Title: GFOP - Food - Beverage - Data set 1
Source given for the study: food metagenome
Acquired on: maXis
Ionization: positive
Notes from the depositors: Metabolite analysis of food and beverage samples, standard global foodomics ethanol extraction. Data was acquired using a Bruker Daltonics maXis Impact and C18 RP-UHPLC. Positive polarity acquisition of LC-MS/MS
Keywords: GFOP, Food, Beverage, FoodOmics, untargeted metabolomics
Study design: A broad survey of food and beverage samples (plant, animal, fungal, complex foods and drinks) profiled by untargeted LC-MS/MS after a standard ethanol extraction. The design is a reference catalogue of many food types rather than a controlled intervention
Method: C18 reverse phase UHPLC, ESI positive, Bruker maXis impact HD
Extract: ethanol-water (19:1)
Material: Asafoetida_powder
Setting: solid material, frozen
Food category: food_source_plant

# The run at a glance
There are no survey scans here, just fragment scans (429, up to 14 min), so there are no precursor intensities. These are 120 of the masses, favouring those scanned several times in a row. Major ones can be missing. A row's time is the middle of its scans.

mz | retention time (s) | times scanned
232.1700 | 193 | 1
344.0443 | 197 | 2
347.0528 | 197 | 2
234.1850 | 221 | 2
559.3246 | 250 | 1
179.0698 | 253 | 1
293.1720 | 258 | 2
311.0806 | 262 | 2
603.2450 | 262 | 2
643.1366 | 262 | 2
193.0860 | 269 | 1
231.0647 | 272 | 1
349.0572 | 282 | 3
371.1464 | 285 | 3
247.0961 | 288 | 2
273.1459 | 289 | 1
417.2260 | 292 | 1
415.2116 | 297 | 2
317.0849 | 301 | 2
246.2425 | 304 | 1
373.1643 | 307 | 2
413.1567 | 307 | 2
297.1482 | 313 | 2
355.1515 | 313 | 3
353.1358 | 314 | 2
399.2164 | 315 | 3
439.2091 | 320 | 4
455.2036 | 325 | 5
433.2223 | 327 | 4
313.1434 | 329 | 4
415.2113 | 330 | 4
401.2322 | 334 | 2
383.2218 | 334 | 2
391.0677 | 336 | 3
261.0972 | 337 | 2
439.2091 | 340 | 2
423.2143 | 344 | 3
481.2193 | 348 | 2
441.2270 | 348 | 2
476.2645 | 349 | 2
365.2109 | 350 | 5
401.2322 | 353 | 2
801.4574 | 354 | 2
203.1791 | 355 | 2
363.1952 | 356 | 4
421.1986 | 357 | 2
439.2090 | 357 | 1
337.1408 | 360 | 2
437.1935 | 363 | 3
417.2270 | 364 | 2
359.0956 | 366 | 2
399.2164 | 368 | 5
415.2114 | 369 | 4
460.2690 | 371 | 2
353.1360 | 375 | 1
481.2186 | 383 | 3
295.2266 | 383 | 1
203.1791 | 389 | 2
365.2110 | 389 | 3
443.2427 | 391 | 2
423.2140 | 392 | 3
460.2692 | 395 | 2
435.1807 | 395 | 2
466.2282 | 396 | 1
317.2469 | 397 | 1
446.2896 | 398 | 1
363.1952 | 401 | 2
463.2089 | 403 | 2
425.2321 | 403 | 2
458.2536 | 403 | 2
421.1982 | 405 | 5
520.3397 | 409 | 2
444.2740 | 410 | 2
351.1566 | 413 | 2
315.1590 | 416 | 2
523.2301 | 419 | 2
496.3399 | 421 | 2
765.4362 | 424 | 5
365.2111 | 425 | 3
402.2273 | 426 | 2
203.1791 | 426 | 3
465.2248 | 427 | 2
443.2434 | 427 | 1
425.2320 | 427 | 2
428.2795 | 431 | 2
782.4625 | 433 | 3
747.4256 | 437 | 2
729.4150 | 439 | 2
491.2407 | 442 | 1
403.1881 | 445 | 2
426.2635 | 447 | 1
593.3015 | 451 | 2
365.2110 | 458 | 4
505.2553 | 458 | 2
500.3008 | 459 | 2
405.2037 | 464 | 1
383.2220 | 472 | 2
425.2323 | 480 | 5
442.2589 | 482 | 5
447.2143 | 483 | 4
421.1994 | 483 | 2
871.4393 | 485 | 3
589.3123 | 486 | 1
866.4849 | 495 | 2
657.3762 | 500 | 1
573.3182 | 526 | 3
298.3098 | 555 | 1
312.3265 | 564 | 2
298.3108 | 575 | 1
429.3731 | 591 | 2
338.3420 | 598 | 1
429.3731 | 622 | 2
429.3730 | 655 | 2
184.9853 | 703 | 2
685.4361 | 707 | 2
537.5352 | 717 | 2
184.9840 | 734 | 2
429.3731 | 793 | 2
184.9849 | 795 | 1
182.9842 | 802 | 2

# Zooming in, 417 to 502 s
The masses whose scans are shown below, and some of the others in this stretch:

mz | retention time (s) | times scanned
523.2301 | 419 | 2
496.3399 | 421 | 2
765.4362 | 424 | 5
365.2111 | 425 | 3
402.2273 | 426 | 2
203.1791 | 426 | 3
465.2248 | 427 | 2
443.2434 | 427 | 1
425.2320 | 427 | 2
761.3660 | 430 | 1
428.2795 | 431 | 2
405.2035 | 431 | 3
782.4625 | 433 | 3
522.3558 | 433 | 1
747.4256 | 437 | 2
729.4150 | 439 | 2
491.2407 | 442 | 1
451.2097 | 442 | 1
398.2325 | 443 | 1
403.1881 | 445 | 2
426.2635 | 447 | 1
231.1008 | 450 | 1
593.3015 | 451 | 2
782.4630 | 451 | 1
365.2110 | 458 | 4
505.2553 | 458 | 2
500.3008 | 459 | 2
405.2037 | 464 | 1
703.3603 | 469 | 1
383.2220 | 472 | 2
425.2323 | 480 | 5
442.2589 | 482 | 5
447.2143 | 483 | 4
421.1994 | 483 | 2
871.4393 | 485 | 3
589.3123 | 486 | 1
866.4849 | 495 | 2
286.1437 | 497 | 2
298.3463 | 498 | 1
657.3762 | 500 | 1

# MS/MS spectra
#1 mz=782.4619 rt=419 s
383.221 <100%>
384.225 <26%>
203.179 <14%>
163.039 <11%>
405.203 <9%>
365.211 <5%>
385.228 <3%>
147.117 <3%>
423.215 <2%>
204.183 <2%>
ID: Ion formula probably C48H64NO8+.
Fragment ions:
383.221 C24H31O4+
365.211 C24H29O3+
203.179 C15H23+

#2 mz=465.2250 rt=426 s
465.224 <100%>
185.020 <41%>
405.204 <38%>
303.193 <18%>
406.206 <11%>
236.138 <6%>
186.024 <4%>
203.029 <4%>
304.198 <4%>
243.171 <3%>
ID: Likely formula C26H34O6 ([M+Na]+, ion C26H34NaO6+). Likely class: Prenol lipids.
Fragment ions:
465.224 C26H34NaO6+ (precursor)
405.204 C26H29O4+
303.193 C17H28NaO3+
243.171 C15H24NaO+
185.020 C9H6NaO3+

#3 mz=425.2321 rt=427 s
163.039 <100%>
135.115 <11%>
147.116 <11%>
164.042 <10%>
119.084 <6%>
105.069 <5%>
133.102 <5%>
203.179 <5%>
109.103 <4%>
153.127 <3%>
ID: Likely formula C26H32O5 ([M+H]+, ion C26H33O5+). Likely class: Prenol lipids.
Structure candidates for C26H32O5 [M+H]+, most likely first:
CC(=O)OC1CCC(C)=C(CCC(C)=CCOc2ccc3ccc(=O)oc3c2)C1(C)C: 0.19
C=C1CCC2C(C)(C)C(OC(C)=O)CCC2(C)C1COc1ccc2ccc(=O)oc2c1: 0.16
C=C1CCC2C(C)(C)C(OC(C)=O)CCC2(C)C1COc1ccc2oc(=O)ccc2c1: 0.03
not listed: 0.62
Fragment ions:
203.179 C15H23+
147.116 C11H15+
119.084 C9H11+
105.069 C8H9+

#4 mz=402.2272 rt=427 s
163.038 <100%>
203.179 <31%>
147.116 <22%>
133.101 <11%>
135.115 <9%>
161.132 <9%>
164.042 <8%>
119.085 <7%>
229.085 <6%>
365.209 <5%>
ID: Likely formula C23H28O5 ([M+NH4]+, ion C23H32NO5+).
Fragment ions:
229.085 C14H13O3+
203.179 C15H23+
161.132 C12H17+
147.116 C11H15+
119.085 C9H11+

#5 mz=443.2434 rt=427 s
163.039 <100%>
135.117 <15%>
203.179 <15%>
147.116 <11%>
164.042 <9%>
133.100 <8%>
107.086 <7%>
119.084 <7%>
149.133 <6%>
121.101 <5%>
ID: Appears at about the same time as scan 2, and the two masses fit one molecule, C26H34O6, as [M+Na]+ there and [M+H]+ here. [M+H]+ of 3-O-Acetylepisamarcandin (C26H34O6); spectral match. CC(=O)OC1CCC2(C)C(COc3ccc4ccc(=O)oc4c3)C(C)(O)CCC2C1(C)C.
Fragment ions:
203.179 C15H23+
147.116 C11H15+
135.117 C10H15+
121.101 C9H13+
107.086 C8H11+

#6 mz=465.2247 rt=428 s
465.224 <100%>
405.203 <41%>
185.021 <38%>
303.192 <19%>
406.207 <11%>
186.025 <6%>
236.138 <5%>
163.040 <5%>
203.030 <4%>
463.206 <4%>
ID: Comes out with scan 5, and together they fit one molecule, C26H34O6, as [M+H]+ there and [M+Na]+ here. The ion is then C26H34NaO6+.
Fragment ions:
465.224 C26H34NaO6+ (precursor)
405.203 C24H30NaO4+
303.192 C17H28NaO3+
203.030 C9H8NaO4+
185.021 C9H6NaO3+

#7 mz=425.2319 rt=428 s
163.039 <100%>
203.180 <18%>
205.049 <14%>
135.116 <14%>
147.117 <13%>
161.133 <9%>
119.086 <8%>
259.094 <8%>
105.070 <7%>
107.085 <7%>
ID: Likely formula C26H32O5 ([M+H]+, ion C26H33O5+). Likely class: Prenol lipids.
Structure candidates for C26H32O5 [M+H]+, most likely first:
CC(=O)OC1CCC(C)=C(CCC(C)=CCOc2ccc3ccc(=O)oc3c2)C1(C)C: 0.19
C=C1CCC2C(C)(C)C(OC(C)=O)CCC2(C)C1COc1ccc2ccc(=O)oc2c1: 0.16
C=C1CCC2C(C)(C)C(OC(C)=O)CCC2(C)C1COc1ccc2oc(=O)ccc2c1: 0.03
not listed: 0.62
Fragment ions:
205.049 C11H9O4+
147.117 C11H15+
135.116 C10H15+
119.086 C9H11+
107.085 C8H11+
105.070 C8H9+

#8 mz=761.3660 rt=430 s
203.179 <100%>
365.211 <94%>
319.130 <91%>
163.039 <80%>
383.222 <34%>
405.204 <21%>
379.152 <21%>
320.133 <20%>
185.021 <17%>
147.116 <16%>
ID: By mass alone: 147.116 C11H15+. No confident formula. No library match.

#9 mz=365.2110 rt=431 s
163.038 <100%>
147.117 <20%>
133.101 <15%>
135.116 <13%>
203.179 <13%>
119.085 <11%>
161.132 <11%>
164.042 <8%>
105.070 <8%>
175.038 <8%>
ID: Composition C24H29O3+; not identified further.
Fragment ions:
203.179 C15H23+
175.038 C10H7O3+
161.132 C12H17+
147.117 C11H15+
135.116 C10H15+
119.085 C9H11+
105.070 C8H9+

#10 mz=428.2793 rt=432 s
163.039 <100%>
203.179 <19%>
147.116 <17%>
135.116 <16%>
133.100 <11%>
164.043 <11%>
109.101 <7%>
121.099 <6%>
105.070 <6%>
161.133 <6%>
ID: Likely formula C26H34O4 ([M+NH4]+, ion C26H38NO4+).
Fragment ions:
203.179 C15H23+
161.133 C12H17+
147.116 C11H15+
135.116 C10H15+
109.101 C8H13+
105.070 C8H9+

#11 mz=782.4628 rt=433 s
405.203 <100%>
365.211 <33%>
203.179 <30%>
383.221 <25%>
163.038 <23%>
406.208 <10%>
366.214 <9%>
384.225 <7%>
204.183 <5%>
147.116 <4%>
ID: Likely formula C48H60O8 ([M+NH4]+, ion C48H64NO8+).
Fragment ions:
383.221 C24H31O4+
365.211 C24H29O3+
203.179 C15H23+
147.116 C11H15+

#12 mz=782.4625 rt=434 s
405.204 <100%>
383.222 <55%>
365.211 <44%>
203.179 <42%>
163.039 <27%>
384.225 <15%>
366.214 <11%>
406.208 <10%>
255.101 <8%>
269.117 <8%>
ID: Ion formula probably C48H64NO8+.
Fragment ions:
383.222 C24H31O4+
365.211 C24H29O3+
269.117 C17H17O3+
255.101 C16H15O3+
203.179 C15H23+

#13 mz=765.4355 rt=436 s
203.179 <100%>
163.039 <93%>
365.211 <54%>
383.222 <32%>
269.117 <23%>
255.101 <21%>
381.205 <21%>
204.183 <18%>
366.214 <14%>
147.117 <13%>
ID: Composition C48H61O8+; not identified further. Likely class: Coumarins and derivatives.
Fragment ions:
383.222 C24H31O4+
381.205 C24H29O4+
365.211 C24H29O3+
269.117 C17H17O3+
255.101 C16H15O3+
203.179 C15H23+
147.117 C11H15+

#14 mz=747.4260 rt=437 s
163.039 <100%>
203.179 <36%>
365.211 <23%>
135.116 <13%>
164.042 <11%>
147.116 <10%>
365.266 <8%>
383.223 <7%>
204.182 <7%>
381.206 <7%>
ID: Appears at about the same time as scan 11, and the two masses fit one molecule, C48H60O8, as [M+NH4]+ there and [M+H-H2O]+ here. So this ion is probably C48H59O7+.
Fragment ions:
381.206 C24H29O4+
365.211 C24H29O3+
203.179 C15H23+
147.116 C11H15+
135.116 C10H15+

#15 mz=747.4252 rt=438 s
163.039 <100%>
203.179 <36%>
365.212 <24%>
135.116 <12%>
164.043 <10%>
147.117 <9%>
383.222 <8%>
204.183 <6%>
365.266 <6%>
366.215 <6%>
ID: Appears at about the same time as scan 11, and the two masses fit one molecule, C48H60O8, as [M+NH4]+ there and [M+H-H2O]+ here. The ion is then C48H59O7+.
Fragment ions:
383.222 C24H31O4+
203.179 C15H23+
147.117 C11H15+
135.116 C10H15+

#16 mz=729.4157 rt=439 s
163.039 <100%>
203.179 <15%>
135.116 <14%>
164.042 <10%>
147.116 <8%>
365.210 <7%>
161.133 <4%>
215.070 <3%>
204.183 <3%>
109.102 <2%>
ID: By mass alone: 147.116 C11H15+, 135.116 C10H15+. No confident formula. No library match.

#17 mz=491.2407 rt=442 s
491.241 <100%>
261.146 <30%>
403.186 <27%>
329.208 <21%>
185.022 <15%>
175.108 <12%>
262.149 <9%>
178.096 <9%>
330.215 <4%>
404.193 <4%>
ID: Ion formula probably C28H36NaO6+.
Fragment ions:
491.241 C28H36NaO6+ (precursor)
403.186 C24H28NaO4+
330.215 C19H31NaO3+•
329.208 C19H30NaO3+
261.146 C14H22NaO3+
175.108 C10H16NaO+

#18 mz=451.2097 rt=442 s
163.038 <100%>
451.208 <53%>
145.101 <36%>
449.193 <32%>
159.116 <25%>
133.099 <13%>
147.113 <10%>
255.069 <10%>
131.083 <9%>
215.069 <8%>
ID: By mass alone: 159.116 C12H15+, 147.113 C6H15N2O2+, 145.101 C11H13+. No confident formula. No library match.

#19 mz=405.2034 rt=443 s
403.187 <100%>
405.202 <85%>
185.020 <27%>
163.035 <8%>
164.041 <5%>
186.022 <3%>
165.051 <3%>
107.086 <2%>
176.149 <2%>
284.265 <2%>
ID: Ion formula probably C24H30NaO4+.

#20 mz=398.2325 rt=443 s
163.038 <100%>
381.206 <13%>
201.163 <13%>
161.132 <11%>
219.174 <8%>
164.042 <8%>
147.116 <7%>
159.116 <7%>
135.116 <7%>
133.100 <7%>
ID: Tentatively Conferone, CC1=CCC2C(C)(C)C(=O)CCC2(C)C1COc1ccc2ccc(=O)oc2c1 (C24H28O4, [M+NH4]+).
Structure candidates for C24H28O4 [M+NH4]+, most likely first:
Conferone, CC1=CCC2C(C)(C)C(=O)CCC2(C)C1COc1ccc2ccc(=O)oc2c1: 0.56
CC1=CCC2C(C)(C)C(=O)CCC2(C)C1COc1cccc2ccc(=O)oc12: 0.09
C=C1CCC(=O)C(C)(C)C1CCC(C)=CCOc1ccc2ccc(=O)oc2c1: 0.07
C=C1C(COc2ccc3ccc(=O)oc3c2)CCC2C(C)(C)C(=O)CCC12C: 0.03
not listed: 0.25
Fragment ions:
381.206 C24H29O4+
219.174 C15H23O+
201.163 C15H21+
161.132 C12H17+
159.116 C12H15+
147.116 C11H15+
135.116 C10H15+

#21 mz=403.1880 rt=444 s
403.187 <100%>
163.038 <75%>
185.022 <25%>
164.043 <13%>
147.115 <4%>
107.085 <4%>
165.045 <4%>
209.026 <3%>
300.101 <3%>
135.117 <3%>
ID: Comes out with scan 20, and the two masses fit one molecule, C24H28O4, as [M+NH4]+ there and [M+Na]+ here. So this ion is probably C24H28NaO4+.
Structure candidates for C24H28O4 [M+Na]+, most likely first:
Conferone, CC1=CCC2C(C)(C)C(=O)CCC2(C)C1COc1ccc2ccc(=O)oc2c1: 0.17
not listed: 0.83
Fragment ions:
403.187 C24H28NaO4+ (precursor)
135.117 C10H15+
107.085 C8H11+

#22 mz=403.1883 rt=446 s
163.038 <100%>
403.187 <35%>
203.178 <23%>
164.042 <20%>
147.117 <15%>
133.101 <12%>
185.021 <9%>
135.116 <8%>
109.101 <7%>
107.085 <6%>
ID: Comes out with scan 20, and the two masses fit one molecule, C24H28O4, as [M+NH4]+ there and [M+Na]+ here. The ion is then C24H28NaO4+.
Structure candidates for C24H28O4 [M+Na]+, most likely first:
Conferone, CC1=CCC2C(C)(C)C(=O)CCC2(C)C1COc1ccc2ccc(=O)oc2c1: 0.17
not listed: 0.83
Fragment ions:
403.187 C24H28NaO4+ (precursor)
185.021 C9H6NaO3+
147.117 C11H15+
135.116 C10H15+
109.101 C8H13+
107.085 C8H11+

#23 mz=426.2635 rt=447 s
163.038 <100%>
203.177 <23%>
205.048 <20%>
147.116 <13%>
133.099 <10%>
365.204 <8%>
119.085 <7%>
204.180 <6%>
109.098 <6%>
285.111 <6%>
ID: Ion formula probably C26H36NO4+.
Fragment ions:
285.111 C17H17O4+
147.116 C11H15+
119.085 C9H11+

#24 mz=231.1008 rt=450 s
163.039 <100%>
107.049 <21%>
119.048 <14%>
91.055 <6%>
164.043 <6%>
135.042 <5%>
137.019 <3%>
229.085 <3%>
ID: Likely formula C14H14O3 ([M+H]+, ion C14H15O3+). Likely class: Coumarins and derivatives.
Structure candidates for C14H14O3 [M+H]+, most likely first:
7-Prenyloxycoumarin, CC(C)=CCOc1ccc2ccc(=O)oc2c1: 0.11
not listed: 0.89
Fragment ions:
119.048 C8H7O+
107.049 C7H7O+
91.055 C7H7+

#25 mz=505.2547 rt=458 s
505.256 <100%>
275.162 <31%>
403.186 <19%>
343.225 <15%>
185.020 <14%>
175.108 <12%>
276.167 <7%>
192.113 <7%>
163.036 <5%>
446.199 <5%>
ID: Ion formula probably C29H38NaO6+.
Fragment ions:
505.256 C29H38NaO6+ (precursor)
403.186 C24H28NaO4+
343.225 C20H32NaO3+
192.113 C12H16O2+•
185.020 C9H6NaO3+
175.108 C10H16NaO+

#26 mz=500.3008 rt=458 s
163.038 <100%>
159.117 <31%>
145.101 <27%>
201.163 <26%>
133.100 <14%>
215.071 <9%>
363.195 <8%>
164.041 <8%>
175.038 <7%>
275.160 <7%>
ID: Likely formula C29H38O6 ([M+NH4]+, ion C29H42NO6+). Likely class: Coumarins and derivatives.
Fragment ions:
215.071 C13H11O3+
201.163 C15H21+
175.038 C10H7O3+
159.117 C12H15+
145.101 C11H13+

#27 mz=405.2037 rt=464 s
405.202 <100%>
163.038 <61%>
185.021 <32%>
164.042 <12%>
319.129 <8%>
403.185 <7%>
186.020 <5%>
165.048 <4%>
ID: Likely formula C24H30O4 ([M+Na]+, ion C24H30NaO4+).
Structure candidates for C24H30O4 [M+Na]+, most likely first:
Farnesiferol B, C=C1CCC(O)C(C)(C)C1CCC(C)=CCOc1ccc2ccc(=O)oc2c1: 0.05
CC1=CCC2C(C)(C)C(O)CCC2(C)C1COc1ccc2ccc(=O)oc2c1: 0.05
not listed: 0.90
Fragment ions:
405.202 C24H30NaO4+ (precursor)
319.129 C19H20NaO3+
185.021 C9H6NaO3+

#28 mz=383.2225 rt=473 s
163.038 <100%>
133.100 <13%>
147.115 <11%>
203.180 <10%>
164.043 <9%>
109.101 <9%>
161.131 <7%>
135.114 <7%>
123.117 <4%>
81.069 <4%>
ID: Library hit: 7-[(6-hydroxy-5,5,8a-trimethyl-2-methylidene-3,4,4a,6,7,8-hexahydro-1H-naphthalen-1-yl)methoxy]chromen-2-one; C24H30O4; [M+H]+; C=C1CCC2C(C)(C)C(O)CCC2(C)C1COc1ccc2ccc(=O)oc2c1. Stereochemistry is not determined. Compound class: Coumarins and derivatives.
Fragment ions:
123.117 C9H15+
109.101 C8H13+
81.069 C6H9+

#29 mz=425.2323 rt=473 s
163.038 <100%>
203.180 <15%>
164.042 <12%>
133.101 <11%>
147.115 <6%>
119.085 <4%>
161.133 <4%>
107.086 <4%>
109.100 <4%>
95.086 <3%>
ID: Likely formula C26H32O5 ([M+H]+, ion C26H33O5+).
Structure candidates for C26H32O5 [M+H]+, most likely first:
CC(=O)OC1CCC(C)=C(CCC(C)=CCOc2ccc3ccc(=O)oc3c2)C1(C)C: 0.19
C=C1CCC2C(C)(C)C(OC(C)=O)CCC2(C)C1COc1ccc2ccc(=O)oc2c1: 0.16
C=C1CCC2C(C)(C)C(OC(C)=O)CCC2(C)C1COc1ccc2oc(=O)ccc2c1: 0.03
not listed: 0.62
Fragment ions:
203.180 C15H23+
161.133 C12H17+
119.085 C9H11+

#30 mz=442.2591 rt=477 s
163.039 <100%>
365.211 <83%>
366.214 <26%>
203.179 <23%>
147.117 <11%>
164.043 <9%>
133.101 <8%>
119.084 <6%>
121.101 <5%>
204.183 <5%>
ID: Comes out with scan 29, and together they fit one molecule, C26H32O5, as [M+H]+ there and [M+NH4]+ here. [M+NH4]+ of C26H32O5. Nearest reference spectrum Coumarin, 7-((decahydro-6-hydroxy-5,5,8a-trimethyl-2-methylene-1-naphthyl)methoxy)-, acetate, C=C1CCC2C(C)(C)C(OC(C)=O)CCC2(C)C1COc1ccc2ccc(=O)oc2c1; the fit is partial, so an isomer is as likely. Compound class: Coumarins and derivatives.
Fragment ions:
365.211 C24H29O3+
203.179 C15H23+
147.117 C11H15+
121.101 C9H13+

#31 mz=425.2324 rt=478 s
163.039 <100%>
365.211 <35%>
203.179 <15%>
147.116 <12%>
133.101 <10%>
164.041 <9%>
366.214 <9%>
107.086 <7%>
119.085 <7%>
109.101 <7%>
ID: Appears at about the same time as scan 30, and together they fit one molecule, C26H32O5, as [M+NH4]+ there and [M+H]+ here. So this ion is probably C26H33O5+.
Structure candidates for C26H32O5 [M+H]+, most likely first:
CC(=O)OC1CCC(C)=C(CCC(C)=CCOc2ccc3ccc(=O)oc3c2)C1(C)C: 0.19
C=C1CCC2C(C)(C)C(OC(C)=O)CCC2(C)C1COc1ccc2ccc(=O)oc2c1: 0.16
C=C1CCC2C(C)(C)C(OC(C)=O)CCC2(C)C1COc1ccc2oc(=O)ccc2c1: 0.03
not listed: 0.62
Fragment ions:
365.211 C24H29O3+
203.179 C15H23+
147.116 C11H15+
119.085 C9H11+
109.101 C8H13+
107.086 C8H11+

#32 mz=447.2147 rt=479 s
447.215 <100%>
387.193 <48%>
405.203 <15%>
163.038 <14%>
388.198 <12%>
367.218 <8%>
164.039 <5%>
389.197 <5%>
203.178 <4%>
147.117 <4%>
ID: Appears at about the same time as scan 30, and together they fit one molecule, C26H32O5, as [M+NH4]+ there and [M+Na]+ here. So this ion is probably C26H32NaO5+.
Fragment ions:
447.215 C26H32NaO5+ (precursor)
405.203 C24H30NaO4+
387.193 C24H28NaO3+
147.117 C11H15+

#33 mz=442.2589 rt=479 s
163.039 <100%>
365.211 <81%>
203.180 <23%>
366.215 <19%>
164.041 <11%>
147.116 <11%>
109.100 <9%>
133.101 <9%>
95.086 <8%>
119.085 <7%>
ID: Elutes with scan 29, and the two masses fit one molecule, C26H32O5, as [M+H]+ there and [M+NH4]+ here. Tentatively C=C1CCC2C(C)(C)C(OC(C)=O)CCC2(C)C1COc1ccc2ccc(=O)oc2c1 or a related isomer (C26H32O5, [M+NH4]+).
Structure candidates for C26H32O5 [M+NH4]+, most likely first:
C=C1CCC2C(C)(C)C(OC(C)=O)CCC2(C)C1COc1ccc2ccc(=O)oc2c1: 0.43
C=C1CCC(OC(C)=O)C(C)(C)C1CCC(C)=CCOc1ccc2ccc(=O)oc2c1: 0.07
not listed: 0.50
Fragment ions:
365.211 C24H29O3+
203.180 C15H23+
147.116 C11H15+
119.085 C9H11+
109.100 C8H13+
95.086 C7H11+

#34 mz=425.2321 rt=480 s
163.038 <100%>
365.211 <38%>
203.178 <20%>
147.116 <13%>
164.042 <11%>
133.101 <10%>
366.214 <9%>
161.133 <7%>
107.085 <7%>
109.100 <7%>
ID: Appears at about the same time as scan 30, and together they fit one molecule, C26H32O5, as [M+NH4]+ there and [M+H]+ here. So this ion is probably C26H33O5+.
Structure candidates for C26H32O5 [M+H]+, most likely first:
CC(=O)OC1CCC(C)=C(CCC(C)=CCOc2ccc3ccc(=O)oc3c2)C1(C)C: 0.19
C=C1CCC2C(C)(C)C(OC(C)=O)CCC2(C)C1COc1ccc2ccc(=O)oc2c1: 0.16
C=C1CCC2C(C)(C)C(OC(C)=O)CCC2(C)C1COc1ccc2oc(=O)ccc2c1: 0.03
not listed: 0.62
Fragment ions:
365.211 C24H29O3+
203.178 C15H23+
161.133 C12H17+
147.116 C11H15+
109.100 C8H13+
107.085 C8H11+

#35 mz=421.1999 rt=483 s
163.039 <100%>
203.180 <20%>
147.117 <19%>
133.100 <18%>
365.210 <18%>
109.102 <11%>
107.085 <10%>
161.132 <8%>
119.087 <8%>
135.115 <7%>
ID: By mass alone: 161.132 C12H17+, 107.085 C8H11+. No confident formula. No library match.

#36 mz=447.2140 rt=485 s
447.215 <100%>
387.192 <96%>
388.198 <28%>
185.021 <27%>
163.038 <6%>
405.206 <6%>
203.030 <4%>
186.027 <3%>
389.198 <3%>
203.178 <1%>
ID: Elutes with scan 30, and together they fit one molecule, C26H32O5, as [M+NH4]+ there and [M+Na]+ here. That would make the ion C26H32NaO5+.
Structure candidates for C26H32O5 [M+Na]+, most likely first:
C=C1CCC2C(C)(C)C(OC(C)=O)CCC2(C)C1COc1ccc2ccc(=O)oc2c1: 0.06
CC(=O)OC1CC=C(C)C(CCC(C)=CCOc2ccc3oc(=O)ccc3c2)C1(C)C: 0.04
not listed: 0.90
Fragment ions:
447.215 C26H32NaO5+ (precursor)
405.206 C26H29O4+
387.192 C24H28NaO3+
185.021 C9H6NaO3+

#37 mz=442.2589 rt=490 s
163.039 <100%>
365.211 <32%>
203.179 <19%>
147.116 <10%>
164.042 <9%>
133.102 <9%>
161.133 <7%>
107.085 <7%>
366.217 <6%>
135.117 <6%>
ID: This mass peaks at the same time as that of scan 29, and together they fit one molecule, C26H32O5, as [M+H]+ there and [M+NH4]+ here. [M+NH4]+ of C26H32O5. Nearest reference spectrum Coumarin, 7-((decahydro-6-hydroxy-5,5,8a-trimethyl-2-methylene-1-naphthyl)methoxy)-, acetate, C1(C)(C)C(OC(C)=O)CCC2(C)C(COc3ccc4ccc(=O)oc4c3)C(=C)CCC12; the fit is partial, so an isomer is as likely. Class: Coumarins and derivatives.
Fragment ions:
365.211 C24H29O3+
203.179 C15H23+
147.116 C11H15+
135.117 C10H15+
107.085 C8H11+

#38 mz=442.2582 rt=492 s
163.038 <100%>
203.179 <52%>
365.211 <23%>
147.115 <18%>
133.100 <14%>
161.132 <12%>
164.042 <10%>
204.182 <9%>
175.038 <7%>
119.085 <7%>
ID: This mass peaks at the same time as that of scan 29, and together they fit one molecule, C26H32O5, as [M+H]+ there and [M+NH4]+ here. C26H32O5, [M+NH4]+: Coumarin, 7-((decahydro-6-hydroxy-5,5,8a-trimethyl-2-methylene-1-naphthyl)methoxy)-, acetate or an isomer (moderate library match). C=C1CCC2C(C)(C)C(OC(C)=O)CCC2(C)C1COc1ccc2ccc(=O)oc2c1. Compound class: Phenylpropanoids and polyketides > Coumarins and derivatives.
Fragment ions:
365.211 C24H29O3+
203.179 C15H23+
175.038 C10H7O3+
161.132 C12H17+
119.085 C9H11+

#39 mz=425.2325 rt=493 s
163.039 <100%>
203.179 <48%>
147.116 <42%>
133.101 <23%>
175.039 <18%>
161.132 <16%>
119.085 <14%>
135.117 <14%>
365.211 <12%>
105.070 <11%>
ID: This mass peaks at the same time as that of scan 30, and together they fit one molecule, C26H32O5, as [M+NH4]+ there and [M+H]+ here. So this ion is probably C26H33O5+.
Structure candidates for C26H32O5 [M+H]+, most likely first:
CC(=O)OC1CCC(C)=C(CCC(C)=CCOc2ccc3ccc(=O)oc3c2)C1(C)C: 0.19
C=C1CCC2C(C)(C)C(OC(C)=O)CCC2(C)C1COc1ccc2ccc(=O)oc2c1: 0.16
C=C1CCC2C(C)(C)C(OC(C)=O)CCC2(C)C1COc1ccc2oc(=O)ccc2c1: 0.03
not listed: 0.62
Fragment ions:
365.211 C24H29O3+
203.179 C15H23+
175.039 C10H7O3+
161.132 C12H17+
147.116 C11H15+
135.117 C10H15+
119.085 C9H11+
105.070 C8H9+

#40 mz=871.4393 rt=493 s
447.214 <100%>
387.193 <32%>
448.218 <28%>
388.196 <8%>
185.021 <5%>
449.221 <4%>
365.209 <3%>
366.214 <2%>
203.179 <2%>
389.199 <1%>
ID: This mass peaks at the same time as that of scan 30, and the two masses fit one molecule, C26H32O5, as [M+NH4]+ there and [2M+Na]+ here. That would make the ion C52H64NaO10+.
Fragment ions:
447.214 C26H32NaO5+
387.193 C24H28NaO3+
185.021 C9H6NaO3+

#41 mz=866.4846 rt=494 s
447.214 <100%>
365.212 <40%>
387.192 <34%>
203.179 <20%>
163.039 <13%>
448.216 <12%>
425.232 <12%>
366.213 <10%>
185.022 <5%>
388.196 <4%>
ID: Likely formula C26H32O5 ([2M+NH4]+, ion C52H68NO10+). Another ion of the same compound would help confirm this.
Fragment ions:
447.214 C28H31O5+
425.232 C26H33O5+
365.212 C27H27N+•
203.179 C15H23+

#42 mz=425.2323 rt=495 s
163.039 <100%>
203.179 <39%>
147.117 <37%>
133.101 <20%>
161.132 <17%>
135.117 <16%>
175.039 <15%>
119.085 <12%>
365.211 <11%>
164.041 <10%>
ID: This mass peaks at the same time as that of scan 30, and together they fit one molecule, C26H32O5, as [M+NH4]+ there and [M+H]+ here. So this ion is probably C26H33O5+.
Structure candidates for C26H32O5 [M+H]+, most likely first:
CC(=O)OC1CCC(C)=C(CCC(C)=CCOc2ccc3ccc(=O)oc3c2)C1(C)C: 0.19
C=C1CCC2C(C)(C)C(OC(C)=O)CCC2(C)C1COc1ccc2ccc(=O)oc2c1: 0.16
C=C1CCC2C(C)(C)C(OC(C)=O)CCC2(C)C1COc1ccc2oc(=O)ccc2c1: 0.03
not listed: 0.62
Fragment ions:
365.211 C24H29O3+
203.179 C15H23+
175.039 C10H7O3+
161.132 C12H17+
147.117 C11H15+
135.117 C10H15+
119.085 C9H11+

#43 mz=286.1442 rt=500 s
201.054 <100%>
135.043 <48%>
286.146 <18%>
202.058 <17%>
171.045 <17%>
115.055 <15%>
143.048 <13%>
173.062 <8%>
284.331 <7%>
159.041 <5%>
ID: Putatively Piperine (C17H19NO3, [M+H]+): O=C(C=CC=Cc1ccc2c(c1)OCO2)N1CCCCC1 A positional isomer or stereoisomer could give the same spectrum. (Alkaloids and derivatives).
Fragment ions:
286.146 C17H20NO3+ (precursor)
201.054 C12H9O3+ (piece *C(=O)C=CC=Cc1ccc2c(c1)OCO2)
143.048 C10H7O+
135.043 C8H7O2+

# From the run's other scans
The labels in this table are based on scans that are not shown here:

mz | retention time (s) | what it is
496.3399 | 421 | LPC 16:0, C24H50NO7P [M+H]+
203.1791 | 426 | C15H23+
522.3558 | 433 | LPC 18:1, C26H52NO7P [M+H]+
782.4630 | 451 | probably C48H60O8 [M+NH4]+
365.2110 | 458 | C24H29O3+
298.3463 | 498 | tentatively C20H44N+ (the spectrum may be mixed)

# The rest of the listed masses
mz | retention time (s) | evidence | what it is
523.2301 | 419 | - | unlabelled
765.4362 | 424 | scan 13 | C48H61O8+
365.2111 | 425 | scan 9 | C24H29O3+
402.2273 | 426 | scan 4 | probably C23H28O5 [M+NH4]+
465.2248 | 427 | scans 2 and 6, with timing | probably [M+Na]+ of the molecule that gives 443.2434 (putatively 3-O-Acetylepisamarcandin)
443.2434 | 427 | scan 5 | putatively 3-O-Acetylepisamarcandin, C26H34O6 [M+H]+
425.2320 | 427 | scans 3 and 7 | probably C26H32O5 [M+H]+
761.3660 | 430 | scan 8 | unlabelled
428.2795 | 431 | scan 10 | probably C26H34O4 [M+NH4]+
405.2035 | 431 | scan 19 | tentatively C24H30NaO4+
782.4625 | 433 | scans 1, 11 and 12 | probably C48H60O8 [M+NH4]+
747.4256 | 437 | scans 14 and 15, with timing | probably [M+H-H2O]+ of the molecule that gives 782.4625 (C48H60O8)
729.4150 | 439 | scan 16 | unlabelled
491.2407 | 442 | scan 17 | tentatively C28H36NaO6+
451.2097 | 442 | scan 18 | unlabelled
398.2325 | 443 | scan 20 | tentatively Conferone, C24H28O4 [M+NH4]+
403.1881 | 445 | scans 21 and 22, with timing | probably [M+Na]+ of the molecule that gives 398.2325 (tentatively Conferone)
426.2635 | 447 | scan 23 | tentatively C26H36NO4+
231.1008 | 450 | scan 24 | probably C14H14O3 [M+H]+
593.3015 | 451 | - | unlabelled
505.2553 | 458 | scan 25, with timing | probably [M+Na]+ of the molecule that gives 500.3008 (C29H38O6)
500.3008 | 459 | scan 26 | probably C29H38O6 [M+NH4]+
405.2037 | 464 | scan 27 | probably C24H30O4 [M+Na]+
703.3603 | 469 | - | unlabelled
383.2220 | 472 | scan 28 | putatively 7-[(6-hydroxy-5,5,8a-trimethyl-2-methylidene-3,4,4a,6,7,8-hexahydro-1H-naphthalen-1-yl)methoxy]chromen-2-one, C24H30O4 [M+H]+
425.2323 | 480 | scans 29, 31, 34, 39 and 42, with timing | probably [M+H]+ of the molecule that gives 442.2589 (C26H32O5)
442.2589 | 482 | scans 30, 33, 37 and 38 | tentatively Coumarin, 7-((decahydro-6-hydroxy-5,5,8a-trimethyl-2-methylene-1-naphthyl)methoxy)-, acetate or an isomer, C26H32O5 [M+NH4]+
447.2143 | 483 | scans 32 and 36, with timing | probably [M+Na]+ of the molecule that gives 442.2589 (C26H32O5)
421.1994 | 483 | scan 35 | unlabelled
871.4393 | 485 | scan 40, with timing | probably [2M+Na]+ of the molecule that gives 442.2589 (C26H32O5)
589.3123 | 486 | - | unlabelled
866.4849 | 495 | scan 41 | probably C26H32O5 [2M+NH4]+
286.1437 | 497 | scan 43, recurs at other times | putatively Piperine, C17H19NO3 [M+H]+ (perhaps background, or a peak's tail)
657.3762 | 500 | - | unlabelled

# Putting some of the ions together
- At 427 s, 2 masses probably come from one molecule, putatively 3-O-Acetylepisamarcandin (C26H34O6): 443.2434 [M+H]+ and 465.2248 [M+Na]+.
- At 433 s, 2 masses probably come from one molecule, C48H60O8: 782.4625 [M+NH4]+ and 747.4256 [M+H-H2O]+.
- At 443 s, 2 masses probably come from one molecule, tentatively Conferone (C24H28O4): 398.2325 [M+NH4]+ and 403.1881 [M+Na]+.
- At 459 s, 2 masses probably come from one molecule, C29H38O6: 500.3008 [M+NH4]+ and 505.2553 [M+Na]+.
- At 482 s, 4 masses probably come from one molecule, tentatively Coumarin, 7-((decahydro-6-hydroxy-5,5,8a-trimethyl-2-methylene-1-naphthyl)methoxy)-, acetate or an isomer (C26H32O5): 442.2589 [M+NH4]+, 425.2323 [M+H]+, 447.2143 [M+Na]+ and 871.4393 [2M+Na]+.